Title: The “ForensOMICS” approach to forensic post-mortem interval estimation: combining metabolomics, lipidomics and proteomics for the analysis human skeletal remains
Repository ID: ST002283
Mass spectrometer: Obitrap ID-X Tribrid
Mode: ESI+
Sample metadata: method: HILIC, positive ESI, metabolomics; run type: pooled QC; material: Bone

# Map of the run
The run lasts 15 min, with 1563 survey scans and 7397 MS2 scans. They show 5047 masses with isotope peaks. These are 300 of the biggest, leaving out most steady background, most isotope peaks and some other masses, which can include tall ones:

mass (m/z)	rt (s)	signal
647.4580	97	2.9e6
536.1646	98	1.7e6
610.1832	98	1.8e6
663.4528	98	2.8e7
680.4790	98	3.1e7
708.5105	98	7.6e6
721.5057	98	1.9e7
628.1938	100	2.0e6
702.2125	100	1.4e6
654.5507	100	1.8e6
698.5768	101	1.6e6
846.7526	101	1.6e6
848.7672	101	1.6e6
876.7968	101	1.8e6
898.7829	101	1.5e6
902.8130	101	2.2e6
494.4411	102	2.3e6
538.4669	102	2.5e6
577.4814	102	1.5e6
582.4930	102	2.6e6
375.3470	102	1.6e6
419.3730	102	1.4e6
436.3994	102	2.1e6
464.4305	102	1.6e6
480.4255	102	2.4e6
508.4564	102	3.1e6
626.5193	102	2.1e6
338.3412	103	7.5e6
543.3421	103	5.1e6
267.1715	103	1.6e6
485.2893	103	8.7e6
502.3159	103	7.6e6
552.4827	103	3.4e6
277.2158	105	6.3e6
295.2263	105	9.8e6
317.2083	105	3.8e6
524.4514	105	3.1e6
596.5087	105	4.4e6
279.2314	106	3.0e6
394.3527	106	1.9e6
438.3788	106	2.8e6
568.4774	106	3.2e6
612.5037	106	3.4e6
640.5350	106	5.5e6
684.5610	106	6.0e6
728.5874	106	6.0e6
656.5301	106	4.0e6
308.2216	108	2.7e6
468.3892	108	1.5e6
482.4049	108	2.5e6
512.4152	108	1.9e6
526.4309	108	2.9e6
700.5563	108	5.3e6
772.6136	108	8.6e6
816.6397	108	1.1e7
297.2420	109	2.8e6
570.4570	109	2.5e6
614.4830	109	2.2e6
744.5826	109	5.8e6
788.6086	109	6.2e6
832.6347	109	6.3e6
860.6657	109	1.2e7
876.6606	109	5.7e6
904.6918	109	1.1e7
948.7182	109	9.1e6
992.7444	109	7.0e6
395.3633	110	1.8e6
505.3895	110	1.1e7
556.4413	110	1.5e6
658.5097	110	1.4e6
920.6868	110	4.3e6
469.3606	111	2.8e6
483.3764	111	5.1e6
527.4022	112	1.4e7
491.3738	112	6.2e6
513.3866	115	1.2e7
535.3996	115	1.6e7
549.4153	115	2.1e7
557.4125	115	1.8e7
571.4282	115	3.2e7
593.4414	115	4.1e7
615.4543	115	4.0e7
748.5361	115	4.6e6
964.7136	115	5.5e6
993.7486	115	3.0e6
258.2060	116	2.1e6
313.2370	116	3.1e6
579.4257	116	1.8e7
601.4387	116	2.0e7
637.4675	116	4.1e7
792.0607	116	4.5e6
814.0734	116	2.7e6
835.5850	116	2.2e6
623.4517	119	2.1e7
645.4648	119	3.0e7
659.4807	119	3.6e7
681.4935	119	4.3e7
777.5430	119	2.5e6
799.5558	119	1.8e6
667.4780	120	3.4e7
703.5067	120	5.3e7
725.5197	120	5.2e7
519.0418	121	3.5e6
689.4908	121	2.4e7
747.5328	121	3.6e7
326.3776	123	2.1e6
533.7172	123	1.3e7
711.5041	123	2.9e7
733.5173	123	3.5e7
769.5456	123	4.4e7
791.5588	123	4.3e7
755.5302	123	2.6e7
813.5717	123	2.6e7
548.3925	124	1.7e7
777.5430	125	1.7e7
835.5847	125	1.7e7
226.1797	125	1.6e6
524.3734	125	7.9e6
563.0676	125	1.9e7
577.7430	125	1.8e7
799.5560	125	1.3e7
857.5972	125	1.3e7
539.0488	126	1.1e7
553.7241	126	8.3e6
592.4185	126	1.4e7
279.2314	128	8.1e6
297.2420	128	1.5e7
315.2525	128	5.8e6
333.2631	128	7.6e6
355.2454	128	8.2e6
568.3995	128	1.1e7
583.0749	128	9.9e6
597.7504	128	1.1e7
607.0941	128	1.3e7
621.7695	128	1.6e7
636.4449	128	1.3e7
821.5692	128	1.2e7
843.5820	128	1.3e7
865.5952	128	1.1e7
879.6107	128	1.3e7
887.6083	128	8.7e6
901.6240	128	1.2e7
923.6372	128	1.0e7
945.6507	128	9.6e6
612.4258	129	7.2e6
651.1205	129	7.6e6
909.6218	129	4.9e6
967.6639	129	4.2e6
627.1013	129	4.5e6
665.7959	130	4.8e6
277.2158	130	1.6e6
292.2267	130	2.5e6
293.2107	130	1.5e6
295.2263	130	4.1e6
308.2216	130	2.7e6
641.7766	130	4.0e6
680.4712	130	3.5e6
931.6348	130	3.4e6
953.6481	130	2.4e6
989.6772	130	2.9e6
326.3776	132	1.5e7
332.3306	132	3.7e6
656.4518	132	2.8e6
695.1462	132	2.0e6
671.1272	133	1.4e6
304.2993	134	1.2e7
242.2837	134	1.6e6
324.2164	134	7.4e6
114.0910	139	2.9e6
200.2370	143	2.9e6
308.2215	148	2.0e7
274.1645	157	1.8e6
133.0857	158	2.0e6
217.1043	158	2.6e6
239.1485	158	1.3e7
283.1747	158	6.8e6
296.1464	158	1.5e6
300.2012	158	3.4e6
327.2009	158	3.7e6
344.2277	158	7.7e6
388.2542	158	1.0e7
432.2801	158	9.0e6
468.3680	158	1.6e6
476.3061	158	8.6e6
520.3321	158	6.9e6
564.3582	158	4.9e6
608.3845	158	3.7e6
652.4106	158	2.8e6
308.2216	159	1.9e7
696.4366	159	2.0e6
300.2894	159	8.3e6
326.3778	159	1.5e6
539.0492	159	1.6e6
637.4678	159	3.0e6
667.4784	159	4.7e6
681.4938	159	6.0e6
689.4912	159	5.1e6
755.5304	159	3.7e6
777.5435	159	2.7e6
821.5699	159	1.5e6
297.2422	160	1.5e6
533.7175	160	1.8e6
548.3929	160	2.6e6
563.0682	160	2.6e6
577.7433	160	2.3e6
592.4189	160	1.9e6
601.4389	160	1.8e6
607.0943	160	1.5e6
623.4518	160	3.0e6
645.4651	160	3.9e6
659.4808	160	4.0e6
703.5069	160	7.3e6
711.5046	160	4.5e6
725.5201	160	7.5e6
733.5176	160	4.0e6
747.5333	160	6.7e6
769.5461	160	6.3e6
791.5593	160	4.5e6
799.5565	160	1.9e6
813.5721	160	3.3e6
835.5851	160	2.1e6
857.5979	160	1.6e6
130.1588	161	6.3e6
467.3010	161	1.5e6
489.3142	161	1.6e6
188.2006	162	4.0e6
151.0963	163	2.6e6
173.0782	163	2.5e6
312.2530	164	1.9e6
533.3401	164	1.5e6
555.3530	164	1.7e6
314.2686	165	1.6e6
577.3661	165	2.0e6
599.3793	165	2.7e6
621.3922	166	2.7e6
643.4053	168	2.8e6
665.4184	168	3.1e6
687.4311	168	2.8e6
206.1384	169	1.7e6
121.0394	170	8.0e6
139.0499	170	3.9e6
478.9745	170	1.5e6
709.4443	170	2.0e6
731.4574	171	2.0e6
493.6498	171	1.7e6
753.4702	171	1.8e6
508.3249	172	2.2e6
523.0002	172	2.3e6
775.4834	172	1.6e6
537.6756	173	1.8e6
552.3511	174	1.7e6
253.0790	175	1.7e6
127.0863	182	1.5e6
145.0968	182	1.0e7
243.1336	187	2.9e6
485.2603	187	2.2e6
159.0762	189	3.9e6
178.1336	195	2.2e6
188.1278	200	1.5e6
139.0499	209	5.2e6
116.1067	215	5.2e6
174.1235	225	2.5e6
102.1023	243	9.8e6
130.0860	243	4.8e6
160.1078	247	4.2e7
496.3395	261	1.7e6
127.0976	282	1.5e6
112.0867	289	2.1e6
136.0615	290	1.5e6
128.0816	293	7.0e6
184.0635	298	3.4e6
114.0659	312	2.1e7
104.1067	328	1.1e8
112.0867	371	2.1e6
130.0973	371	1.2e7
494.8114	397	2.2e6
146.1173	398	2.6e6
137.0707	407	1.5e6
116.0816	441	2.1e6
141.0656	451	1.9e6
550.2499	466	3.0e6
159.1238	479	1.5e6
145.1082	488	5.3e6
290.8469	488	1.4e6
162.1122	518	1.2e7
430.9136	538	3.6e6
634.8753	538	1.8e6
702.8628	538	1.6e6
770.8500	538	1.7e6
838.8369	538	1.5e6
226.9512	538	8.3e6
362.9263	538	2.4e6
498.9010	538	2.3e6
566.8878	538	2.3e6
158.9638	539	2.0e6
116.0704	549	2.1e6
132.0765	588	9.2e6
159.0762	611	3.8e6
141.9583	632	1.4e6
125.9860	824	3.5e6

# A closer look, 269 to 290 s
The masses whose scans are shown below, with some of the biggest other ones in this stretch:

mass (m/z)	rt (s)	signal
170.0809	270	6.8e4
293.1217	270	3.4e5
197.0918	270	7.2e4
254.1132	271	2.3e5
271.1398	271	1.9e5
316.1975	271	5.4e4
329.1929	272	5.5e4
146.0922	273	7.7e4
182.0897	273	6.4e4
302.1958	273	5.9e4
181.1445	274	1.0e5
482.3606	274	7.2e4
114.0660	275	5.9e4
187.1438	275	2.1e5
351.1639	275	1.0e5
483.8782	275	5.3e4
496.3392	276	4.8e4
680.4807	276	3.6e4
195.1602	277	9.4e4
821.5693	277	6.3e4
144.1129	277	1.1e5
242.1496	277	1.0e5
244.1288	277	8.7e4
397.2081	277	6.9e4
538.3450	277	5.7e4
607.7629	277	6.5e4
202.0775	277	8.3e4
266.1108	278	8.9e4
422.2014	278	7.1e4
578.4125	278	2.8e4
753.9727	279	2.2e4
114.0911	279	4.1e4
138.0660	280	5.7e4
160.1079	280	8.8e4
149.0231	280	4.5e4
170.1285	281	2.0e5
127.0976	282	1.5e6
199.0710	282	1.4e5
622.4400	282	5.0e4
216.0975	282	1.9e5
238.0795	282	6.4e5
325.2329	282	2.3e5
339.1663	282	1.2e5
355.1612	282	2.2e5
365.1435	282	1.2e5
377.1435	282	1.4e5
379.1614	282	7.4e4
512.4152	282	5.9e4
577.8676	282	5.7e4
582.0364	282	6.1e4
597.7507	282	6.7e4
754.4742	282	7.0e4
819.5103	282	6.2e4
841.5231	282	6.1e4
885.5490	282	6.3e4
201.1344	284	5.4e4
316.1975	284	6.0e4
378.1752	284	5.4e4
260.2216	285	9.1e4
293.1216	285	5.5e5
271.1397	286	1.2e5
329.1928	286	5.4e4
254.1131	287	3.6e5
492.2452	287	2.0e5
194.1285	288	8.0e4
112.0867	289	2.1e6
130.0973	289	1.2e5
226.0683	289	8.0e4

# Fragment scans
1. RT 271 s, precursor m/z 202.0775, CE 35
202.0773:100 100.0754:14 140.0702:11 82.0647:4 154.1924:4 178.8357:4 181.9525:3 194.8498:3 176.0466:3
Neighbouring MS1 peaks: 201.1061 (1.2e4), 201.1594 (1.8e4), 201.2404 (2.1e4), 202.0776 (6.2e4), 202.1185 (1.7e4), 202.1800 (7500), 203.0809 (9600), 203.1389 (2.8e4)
No confident match or formula.

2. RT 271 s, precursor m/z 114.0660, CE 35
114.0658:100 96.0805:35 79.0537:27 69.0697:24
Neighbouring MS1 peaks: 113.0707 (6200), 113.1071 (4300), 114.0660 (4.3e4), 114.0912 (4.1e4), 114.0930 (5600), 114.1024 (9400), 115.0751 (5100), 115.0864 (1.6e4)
Ion formula probably C4H8N3O+. The spectrum may be mixed.

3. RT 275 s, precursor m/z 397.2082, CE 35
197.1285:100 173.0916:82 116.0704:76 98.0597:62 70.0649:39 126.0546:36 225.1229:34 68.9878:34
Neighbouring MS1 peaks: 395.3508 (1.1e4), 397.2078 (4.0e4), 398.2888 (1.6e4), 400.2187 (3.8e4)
C18H29N4O6+; most likely C18H28N4O6 as [M+H]+. No structure assigned. (p = 0.95). Likely class: Polypeptides.
Assigned peaks:
- 70.0649 C4H8N+
- 98.0597 C5H8NO+
- 116.0704 C5H10NO2+
- 126.0546 C6H8NO2+
- 173.0916 C7H13N2O3+
- 197.1285 C10H17N2O2+
- 225.1229 C11H17N2O3+ loss of C7H12N2O3
Ranked candidates for C18H28N4O6 [M+H]+:
- 20% CC(C)C(NC(=O)C1CCCN1C=O)C(=O)NCC(=O)N1CCCC1C(=O)O (in silico)
- 80% other

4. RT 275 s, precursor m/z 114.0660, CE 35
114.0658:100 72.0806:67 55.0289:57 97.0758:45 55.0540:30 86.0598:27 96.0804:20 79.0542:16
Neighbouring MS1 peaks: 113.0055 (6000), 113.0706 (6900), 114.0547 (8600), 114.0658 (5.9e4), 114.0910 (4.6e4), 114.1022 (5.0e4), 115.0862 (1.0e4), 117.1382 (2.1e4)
Ion formula probably C4H8N3O+. This scan alone may not settle the call. The spectrum may be mixed.

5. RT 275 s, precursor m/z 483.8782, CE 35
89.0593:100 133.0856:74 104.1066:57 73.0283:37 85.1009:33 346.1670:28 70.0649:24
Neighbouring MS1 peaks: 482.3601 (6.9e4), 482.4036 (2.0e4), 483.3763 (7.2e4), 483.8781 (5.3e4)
Unassigned. The spectrum may be mixed.

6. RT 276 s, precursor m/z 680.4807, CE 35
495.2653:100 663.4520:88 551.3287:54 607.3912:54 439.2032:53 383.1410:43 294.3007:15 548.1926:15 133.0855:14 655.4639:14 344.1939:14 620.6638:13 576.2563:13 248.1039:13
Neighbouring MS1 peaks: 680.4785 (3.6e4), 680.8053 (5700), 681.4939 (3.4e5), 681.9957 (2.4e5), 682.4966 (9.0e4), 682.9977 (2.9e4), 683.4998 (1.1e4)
Tentatively Tris(2,4-di-tert-butylphenyl)phosphate, CC(C)(C)c1ccc(OP(=O)(Oc2ccc(C(C)(C)C)cc2C(C)(C)C)Oc2ccc(C(C)(C)C)cc2C(C)(C)C)c(C(C)(C)C)c1 (C42H63O4P, [M+NH4]+).

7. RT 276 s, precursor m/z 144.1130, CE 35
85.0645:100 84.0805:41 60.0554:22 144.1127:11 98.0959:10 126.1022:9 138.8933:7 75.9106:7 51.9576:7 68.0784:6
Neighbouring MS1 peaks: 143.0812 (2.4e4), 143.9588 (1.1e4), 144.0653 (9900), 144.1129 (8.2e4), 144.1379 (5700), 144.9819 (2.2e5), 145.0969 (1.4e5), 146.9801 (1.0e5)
C6H14N3O+; most likely C6H13N3O as [M+H]+. No structure assigned. (p = 0.97).
Assigned peaks:
- 84.0805 C5H10N+ loss of CH4N2O
- 85.0645 C5H9O+ loss of CH5N3
- 126.1022 C6H12N3+ loss of H2O
- 144.1127 C6H14N3O+ (precursor)
Ranked candidates for C6H13N3O [M+H]+:
- 28% 2-(4-oxopentyl)guanidine, CC(=O)CCCN=C(N)N
- 72% other

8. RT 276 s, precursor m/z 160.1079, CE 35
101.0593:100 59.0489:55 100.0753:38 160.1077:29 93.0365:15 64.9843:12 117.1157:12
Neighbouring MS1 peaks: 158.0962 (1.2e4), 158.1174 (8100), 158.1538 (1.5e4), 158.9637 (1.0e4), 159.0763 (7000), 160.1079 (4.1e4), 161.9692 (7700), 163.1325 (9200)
C6H14N3O2+; most likely C6H13N3O2 as [M+H]+. No structure assigned. (p = 0.94).
Assigned peaks:
- 59.0489 C3H7O+ loss of C3H7N3O
- 100.0753 C5H10NO+ loss of CH4N2O
- 101.0593 C5H9O2+ loss of CH5N3
- 160.1077 C6H14N3O2+ (precursor)
Ranked candidates for C6H13N3O2 [M+H]+:
- 47% Guanidinobutyric acid methyl ester, COC(=O)CCCNC(=N)N
- 53% other

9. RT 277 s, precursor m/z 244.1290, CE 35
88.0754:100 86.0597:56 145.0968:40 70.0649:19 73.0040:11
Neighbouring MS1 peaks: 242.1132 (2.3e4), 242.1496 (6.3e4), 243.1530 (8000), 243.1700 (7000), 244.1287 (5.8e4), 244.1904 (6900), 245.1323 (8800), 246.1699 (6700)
The ion is C10H18N3O4+. (p = 0.98).
Assigned peaks:
- 70.0649 C4H8N+ loss of C6H10N2O4
- 86.0597 C4H8NO+ loss of C6H10N2O3
- 88.0754 C4H10NO+ loss of C6H8N2O3
- 145.0968 C6H13N2O2+ loss of C4H5NO2
Ranked candidates for C10H17N3O4 [M+H]+:
- 14% CC(=O)NCC(=O)NCC(=O)N1CCOCC1 (in silico)
- 86% other

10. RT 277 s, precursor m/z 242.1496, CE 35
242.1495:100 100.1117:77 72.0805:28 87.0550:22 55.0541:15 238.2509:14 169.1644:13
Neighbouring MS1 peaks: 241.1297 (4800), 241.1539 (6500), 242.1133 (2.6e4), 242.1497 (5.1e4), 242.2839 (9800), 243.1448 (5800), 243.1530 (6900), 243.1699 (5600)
C11H20N3O3+; most likely C11H19N3O3 as [M+H]+. No structure assigned. (p = 0.72). Likely class: Carboxylic acids and derivatives.
Assigned peaks:
- 55.0541 C4H7+ loss of C7H13N3O3
- 72.0805 C4H10N+ loss of C7H10N2O3
- 87.0550 C3H7N2O+ loss of C8H13NO2
- 100.1117 C6H14N+ loss of C5H6N2O3
- 242.1495 C11H20N3O3+ (precursor)

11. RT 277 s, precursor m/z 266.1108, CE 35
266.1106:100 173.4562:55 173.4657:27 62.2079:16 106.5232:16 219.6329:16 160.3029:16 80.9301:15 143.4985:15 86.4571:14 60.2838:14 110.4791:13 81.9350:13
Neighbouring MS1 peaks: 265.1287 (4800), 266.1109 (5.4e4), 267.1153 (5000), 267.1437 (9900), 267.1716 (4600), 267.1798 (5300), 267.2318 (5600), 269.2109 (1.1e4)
The ion is C10H17N3NaO4+. This ion alone may not settle the call. Some main peaks are unassigned, so the spectrum may be mixed.

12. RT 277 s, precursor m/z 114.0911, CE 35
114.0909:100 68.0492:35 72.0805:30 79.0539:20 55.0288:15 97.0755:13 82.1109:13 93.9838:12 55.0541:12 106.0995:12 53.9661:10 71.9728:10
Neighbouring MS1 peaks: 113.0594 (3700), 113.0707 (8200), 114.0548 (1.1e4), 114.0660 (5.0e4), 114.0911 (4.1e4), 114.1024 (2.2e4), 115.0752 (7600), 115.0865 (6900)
Tentatively Caprolactam, OC1=NCCCCC1 (C6H11NO, [M+H]+). (p = 0.61) The spectrum may be mixed.
Assigned peaks:
- 55.0541 C4H7+ loss of C2H5NO
- 68.0492 C4H6N+ loss of C2H6O
- 72.0805 C4H10N+ loss of C2H2O
- 79.0539 C6H7+ loss of H2O + NH3
- 114.0909 C6H12NO+ (precursor)
Ranked candidates for C6H11NO [M+H]+:
- 61% Caprolactam, OC1=NCCCCC1
- 4% N-acetylpyrrolidine, CC(=O)N1CCCC1
- 3% 2-methyl-5-methylideneoxolan-3-amine, C=C1CC(N)C(C)O1
- 32% other

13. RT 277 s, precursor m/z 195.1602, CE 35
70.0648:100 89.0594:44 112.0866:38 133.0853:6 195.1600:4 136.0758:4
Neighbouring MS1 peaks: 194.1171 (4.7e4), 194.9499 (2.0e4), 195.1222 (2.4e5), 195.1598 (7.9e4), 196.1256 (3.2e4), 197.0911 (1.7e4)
Ion formula probably C10H19N4+. (p = 0.78) The spectrum may be mixed.
Assigned peaks:
- 70.0648 C4H8N+ loss of C6H11N3
- 112.0866 C5H10N3+ loss of C5H9N
- 195.1600 C10H19N4+ (precursor)

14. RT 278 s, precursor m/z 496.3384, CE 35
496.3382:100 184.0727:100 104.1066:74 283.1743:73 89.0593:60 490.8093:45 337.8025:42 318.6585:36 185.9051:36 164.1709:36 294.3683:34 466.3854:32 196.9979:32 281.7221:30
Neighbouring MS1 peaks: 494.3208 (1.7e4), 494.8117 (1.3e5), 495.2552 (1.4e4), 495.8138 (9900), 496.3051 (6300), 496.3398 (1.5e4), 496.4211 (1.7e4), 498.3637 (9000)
Ion formula probably C24H51NO7P+. The spectrum may be mixed.

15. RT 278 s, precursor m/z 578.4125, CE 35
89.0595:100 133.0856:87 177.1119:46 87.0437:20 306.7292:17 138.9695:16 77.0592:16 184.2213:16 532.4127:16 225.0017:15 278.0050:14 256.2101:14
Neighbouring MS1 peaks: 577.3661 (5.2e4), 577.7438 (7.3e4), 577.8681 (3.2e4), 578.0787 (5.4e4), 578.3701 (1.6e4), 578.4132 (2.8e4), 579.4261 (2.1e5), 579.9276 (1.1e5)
No confident match or formula. The spectrum may be mixed.

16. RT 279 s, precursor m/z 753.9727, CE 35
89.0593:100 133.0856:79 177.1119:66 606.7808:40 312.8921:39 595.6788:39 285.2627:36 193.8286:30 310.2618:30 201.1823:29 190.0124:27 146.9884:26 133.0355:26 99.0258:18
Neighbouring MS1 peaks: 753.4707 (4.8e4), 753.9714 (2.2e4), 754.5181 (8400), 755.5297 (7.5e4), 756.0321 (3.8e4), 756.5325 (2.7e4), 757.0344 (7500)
Not annotated. The spectrum may be mixed.

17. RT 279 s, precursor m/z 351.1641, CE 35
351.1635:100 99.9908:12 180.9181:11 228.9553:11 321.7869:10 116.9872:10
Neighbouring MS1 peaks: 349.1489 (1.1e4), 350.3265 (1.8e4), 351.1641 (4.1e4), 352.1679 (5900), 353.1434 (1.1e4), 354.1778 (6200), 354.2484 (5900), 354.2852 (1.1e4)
Ion formula probably C14H24N4NaO5+. This ion alone may not settle the call.

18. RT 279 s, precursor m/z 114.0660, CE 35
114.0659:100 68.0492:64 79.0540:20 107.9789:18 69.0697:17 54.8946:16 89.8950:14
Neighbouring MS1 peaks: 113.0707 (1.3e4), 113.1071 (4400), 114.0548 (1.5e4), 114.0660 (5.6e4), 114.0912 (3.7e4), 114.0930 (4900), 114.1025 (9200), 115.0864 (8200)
C4H8N3O+; most likely C4H7N3O as [M+H]+. No structure assigned. The spectrum may be mixed.

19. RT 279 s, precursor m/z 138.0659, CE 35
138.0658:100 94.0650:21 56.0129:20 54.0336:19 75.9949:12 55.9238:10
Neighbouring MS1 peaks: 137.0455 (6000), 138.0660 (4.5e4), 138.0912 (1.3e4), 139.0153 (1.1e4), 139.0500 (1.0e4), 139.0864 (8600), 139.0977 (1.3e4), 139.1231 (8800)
The ion is C6H8N3O+. (p = 0.94).
Assigned peaks:
- 54.0336 C3H4N+ loss of C3H4N2O
- 56.0129 C2H2NO+ loss of C4H6N2
- 138.0658 C6H8N3O+ (precursor)
Ranked candidates for C6H7N3O [M+H]+:
- 28% 6-amino-1,2-dihydropyrrolo[1,2-c]imidazol-3-one, Nc1cc2n(c1)C(=O)NC2
- 9% On1ncc2c1N=CCC2
- 3% 2,4-bis(ethenyl)-1,2,4-triazol-3-one, C=Cn1cnn(C=C)c1=O
- 60% other

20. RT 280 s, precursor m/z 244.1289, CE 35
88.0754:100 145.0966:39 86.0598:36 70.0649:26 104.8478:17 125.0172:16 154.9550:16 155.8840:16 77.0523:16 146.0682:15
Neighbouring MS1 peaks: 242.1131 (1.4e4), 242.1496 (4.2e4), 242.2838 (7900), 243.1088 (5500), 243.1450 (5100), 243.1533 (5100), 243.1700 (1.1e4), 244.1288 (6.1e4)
The ion is C10H18N3O4+. (p = 0.98).
Assigned peaks:
- 70.0649 C4H8N+ loss of C6H10N2O4
- 86.0598 C4H8NO+ loss of C6H10N2O3
- 88.0754 C4H10NO+ loss of C6H8N2O3
- 145.0966 C6H13N2O2+ loss of C4H5NO2
Ranked candidates for C10H17N3O4 [M+H]+:
- 14% CC(=O)NCC(=O)NCC(=O)N1CCOCC1 (in silico)
- 86% other

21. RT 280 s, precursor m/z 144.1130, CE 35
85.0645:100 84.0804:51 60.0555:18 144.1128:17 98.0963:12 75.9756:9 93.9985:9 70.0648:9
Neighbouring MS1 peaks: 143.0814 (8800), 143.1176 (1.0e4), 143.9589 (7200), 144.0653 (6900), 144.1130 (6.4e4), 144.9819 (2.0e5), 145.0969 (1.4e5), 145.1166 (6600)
C6H14N3O+; most likely C6H13N3O as [M+H]+. No structure assigned. (p = 0.98).
Assigned peaks:
- 70.0648 C4H8N+ loss of C2H6N2O
- 84.0804 C5H10N+ loss of CH4N2O
- 85.0645 C5H9O+ loss of CH5N3
- 144.1128 C6H14N3O+ (precursor)
Ranked candidates for C6H13N3O [M+H]+:
- 28% 2-(4-oxopentyl)guanidine, CC(=O)CCCN=C(N)N
- 72% other

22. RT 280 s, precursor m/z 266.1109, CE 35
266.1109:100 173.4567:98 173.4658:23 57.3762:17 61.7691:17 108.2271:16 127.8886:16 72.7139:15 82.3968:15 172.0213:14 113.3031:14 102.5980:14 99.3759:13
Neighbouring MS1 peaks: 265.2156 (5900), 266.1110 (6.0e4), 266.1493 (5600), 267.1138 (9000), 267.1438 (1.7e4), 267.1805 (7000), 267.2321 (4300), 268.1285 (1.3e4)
The ion is C10H17N3NaO4+. This ion alone may not settle the call. Some main peaks are unassigned, so the spectrum may be mixed.

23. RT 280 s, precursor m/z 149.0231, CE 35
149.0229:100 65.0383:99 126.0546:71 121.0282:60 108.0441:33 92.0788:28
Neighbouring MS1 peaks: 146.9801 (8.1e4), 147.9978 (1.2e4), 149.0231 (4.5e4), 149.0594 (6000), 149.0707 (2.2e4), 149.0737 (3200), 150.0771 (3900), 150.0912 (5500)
The ion is C8H5O3+. (p = 0.99).
Assigned peaks:
- 65.0383 C5H5+ loss of C3O3
- 121.0282 C7H5O2+ loss of CO
- 149.0229 C8H5O3+ (precursor)

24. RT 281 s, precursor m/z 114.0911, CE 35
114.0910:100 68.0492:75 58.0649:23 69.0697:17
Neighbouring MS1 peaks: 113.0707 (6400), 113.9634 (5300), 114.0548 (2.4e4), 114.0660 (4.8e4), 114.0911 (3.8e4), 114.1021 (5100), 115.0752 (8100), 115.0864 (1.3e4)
C6H12NO+; most likely C6H11NO as [M+H]+. No structure assigned. (p = 0.89) The spectrum may be mixed.
Assigned peaks:
- 58.0649 C3H8N+ loss of C3H4O
- 68.0492 C4H6N+ loss of C2H6O
- 69.0697 C5H9+ loss of CH3NO
- 114.0910 C6H12NO+ (precursor)
Ranked candidates:
- 6% 2-ethyl-2-hydroxybutanenitrile, CCC(O)(C#N)CC as [M+H]+
- 4% 2,3-dimethyl-5,6-dihydro-4H-oxazin-2-ium, CC1=[N+](C)OCCC1 as [M]+
- 90% other

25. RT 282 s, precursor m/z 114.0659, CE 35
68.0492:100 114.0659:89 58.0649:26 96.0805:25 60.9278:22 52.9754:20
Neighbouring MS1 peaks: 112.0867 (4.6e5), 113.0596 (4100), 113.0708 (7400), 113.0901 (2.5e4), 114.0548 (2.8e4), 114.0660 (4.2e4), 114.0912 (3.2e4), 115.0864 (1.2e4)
The ion is C4H8N3O+. The spectrum may be mixed.

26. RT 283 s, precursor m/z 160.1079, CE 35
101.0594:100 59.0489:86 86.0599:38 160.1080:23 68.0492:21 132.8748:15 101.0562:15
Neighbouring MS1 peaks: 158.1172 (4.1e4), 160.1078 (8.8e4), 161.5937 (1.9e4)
C6H14N3O2+; most likely C6H13N3O2 as [M+H]+. No structure assigned. (p = 0.98). Likely class: Carboxylic acids and derivatives.
Assigned peaks:
- 59.0489 C3H7O+ loss of C3H7N3O
- 68.0492 C4H6N+ loss of C2H8N2O2
- 86.0599 C4H8NO+ loss of C2H6N2O
- 101.0594 C5H9O2+ loss of CH5N3
- 160.1080 C6H14N3O2+ (precursor)
Ranked candidates for C6H13N3O2 [M+H]+:
- 24% Guanidinobutyric acid methyl ester, COC(=O)CCCNC(=N)N
- 76% other

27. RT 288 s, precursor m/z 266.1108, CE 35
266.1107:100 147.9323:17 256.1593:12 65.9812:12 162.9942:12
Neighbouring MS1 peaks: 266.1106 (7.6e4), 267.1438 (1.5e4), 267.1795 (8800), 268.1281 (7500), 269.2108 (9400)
The ion is C10H17N3NaO4+. This ion alone may not settle the call.

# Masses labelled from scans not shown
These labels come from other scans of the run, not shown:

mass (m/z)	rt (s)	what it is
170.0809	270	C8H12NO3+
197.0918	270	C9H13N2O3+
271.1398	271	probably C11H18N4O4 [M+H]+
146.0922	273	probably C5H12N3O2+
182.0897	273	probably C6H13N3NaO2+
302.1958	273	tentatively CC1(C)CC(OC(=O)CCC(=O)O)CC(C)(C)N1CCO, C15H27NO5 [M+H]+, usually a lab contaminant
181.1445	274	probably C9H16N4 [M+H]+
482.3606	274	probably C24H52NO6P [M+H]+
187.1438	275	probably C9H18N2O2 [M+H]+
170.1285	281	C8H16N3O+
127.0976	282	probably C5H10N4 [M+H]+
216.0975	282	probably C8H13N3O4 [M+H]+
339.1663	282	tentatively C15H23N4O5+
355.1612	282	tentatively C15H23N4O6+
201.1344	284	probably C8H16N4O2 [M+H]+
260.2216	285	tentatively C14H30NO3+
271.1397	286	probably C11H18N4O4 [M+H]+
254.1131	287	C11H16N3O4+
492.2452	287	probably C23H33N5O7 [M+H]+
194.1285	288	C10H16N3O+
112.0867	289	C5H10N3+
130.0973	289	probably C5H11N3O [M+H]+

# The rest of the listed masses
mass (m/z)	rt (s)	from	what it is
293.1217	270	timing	probably [M+Na]+ of the molecule that gives 271.1398 (C11H18N4O4)
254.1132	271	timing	probably [M+H-NH3]+ of the molecule that gives 271.1398 (C11H18N4O4)
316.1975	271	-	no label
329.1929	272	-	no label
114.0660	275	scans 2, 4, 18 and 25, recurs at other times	probably C4H7N3O [M+H]+ (the spectrum may be mixed) (perhaps background, or a peak's tail)
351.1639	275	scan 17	tentatively C14H24N4NaO5+
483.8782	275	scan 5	no label
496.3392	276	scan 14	tentatively C24H51NO7P+ (the spectrum may be mixed)
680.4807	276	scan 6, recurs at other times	tentatively Tris(2,4-di-tert-butylphenyl)phosphate, C42H63O4P [M+NH4]+, usually a lab contaminant (perhaps background, or a peak's tail)
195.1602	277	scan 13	tentatively C10H19N4+ (the spectrum may be mixed)
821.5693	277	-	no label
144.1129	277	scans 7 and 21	probably C6H13N3O [M+H]+
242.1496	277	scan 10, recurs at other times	probably C11H19N3O3 [M+H]+ (perhaps background, or a peak's tail)
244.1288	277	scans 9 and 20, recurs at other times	C10H18N3O4+ (perhaps background, or a peak's tail)
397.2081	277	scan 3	probably C18H28N4O6 [M+H]+
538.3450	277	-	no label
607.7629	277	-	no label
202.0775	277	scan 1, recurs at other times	no label (perhaps background, or a peak's tail)
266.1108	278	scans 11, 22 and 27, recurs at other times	probably C10H17N3NaO4+ (the spectrum may be mixed) (perhaps background, or a peak's tail)
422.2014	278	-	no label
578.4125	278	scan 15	no label
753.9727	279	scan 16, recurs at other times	no label (perhaps background, or a peak's tail)
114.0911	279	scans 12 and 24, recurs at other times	tentatively Caprolactam, C6H11NO [M+H]+ (the spectrum may be mixed), usually a lab contaminant (perhaps background, or a peak's tail)
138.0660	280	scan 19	C6H8N3O+
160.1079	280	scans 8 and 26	probably C6H13N3O2 [M+H]+
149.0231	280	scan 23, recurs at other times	C8H5O3+ (perhaps background, or a peak's tail)
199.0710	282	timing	probably [M+H-NH3]+ of the molecule that gives 216.0975 (C8H13N3O4)
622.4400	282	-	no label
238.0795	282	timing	probably [M+Na]+ of the molecule that gives 216.0975 (C8H13N3O4)
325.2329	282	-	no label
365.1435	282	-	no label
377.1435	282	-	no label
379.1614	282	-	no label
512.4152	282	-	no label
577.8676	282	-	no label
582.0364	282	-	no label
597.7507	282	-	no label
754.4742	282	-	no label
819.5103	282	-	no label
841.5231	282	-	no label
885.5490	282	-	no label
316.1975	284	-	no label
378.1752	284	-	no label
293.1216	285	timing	probably [M+Na]+ of the molecule that gives 271.1397 (C11H18N4O4)
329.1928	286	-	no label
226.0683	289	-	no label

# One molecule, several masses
- At 271 s, 3 masses probably come from one molecule, C11H18N4O4: 271.1398 [M+H]+, 293.1217 [M+Na]+ and 254.1132 [M+H-NH3]+.
- At 282 s, 3 masses probably come from one molecule, C8H13N3O4: 216.0975 [M+H]+, 238.0795 [M+Na]+ and 199.0710 [M+H-NH3]+.
- At 286 s, 2 masses probably come from one molecule, C11H18N4O4: 271.1397 [M+H]+ and 293.1216 [M+Na]+.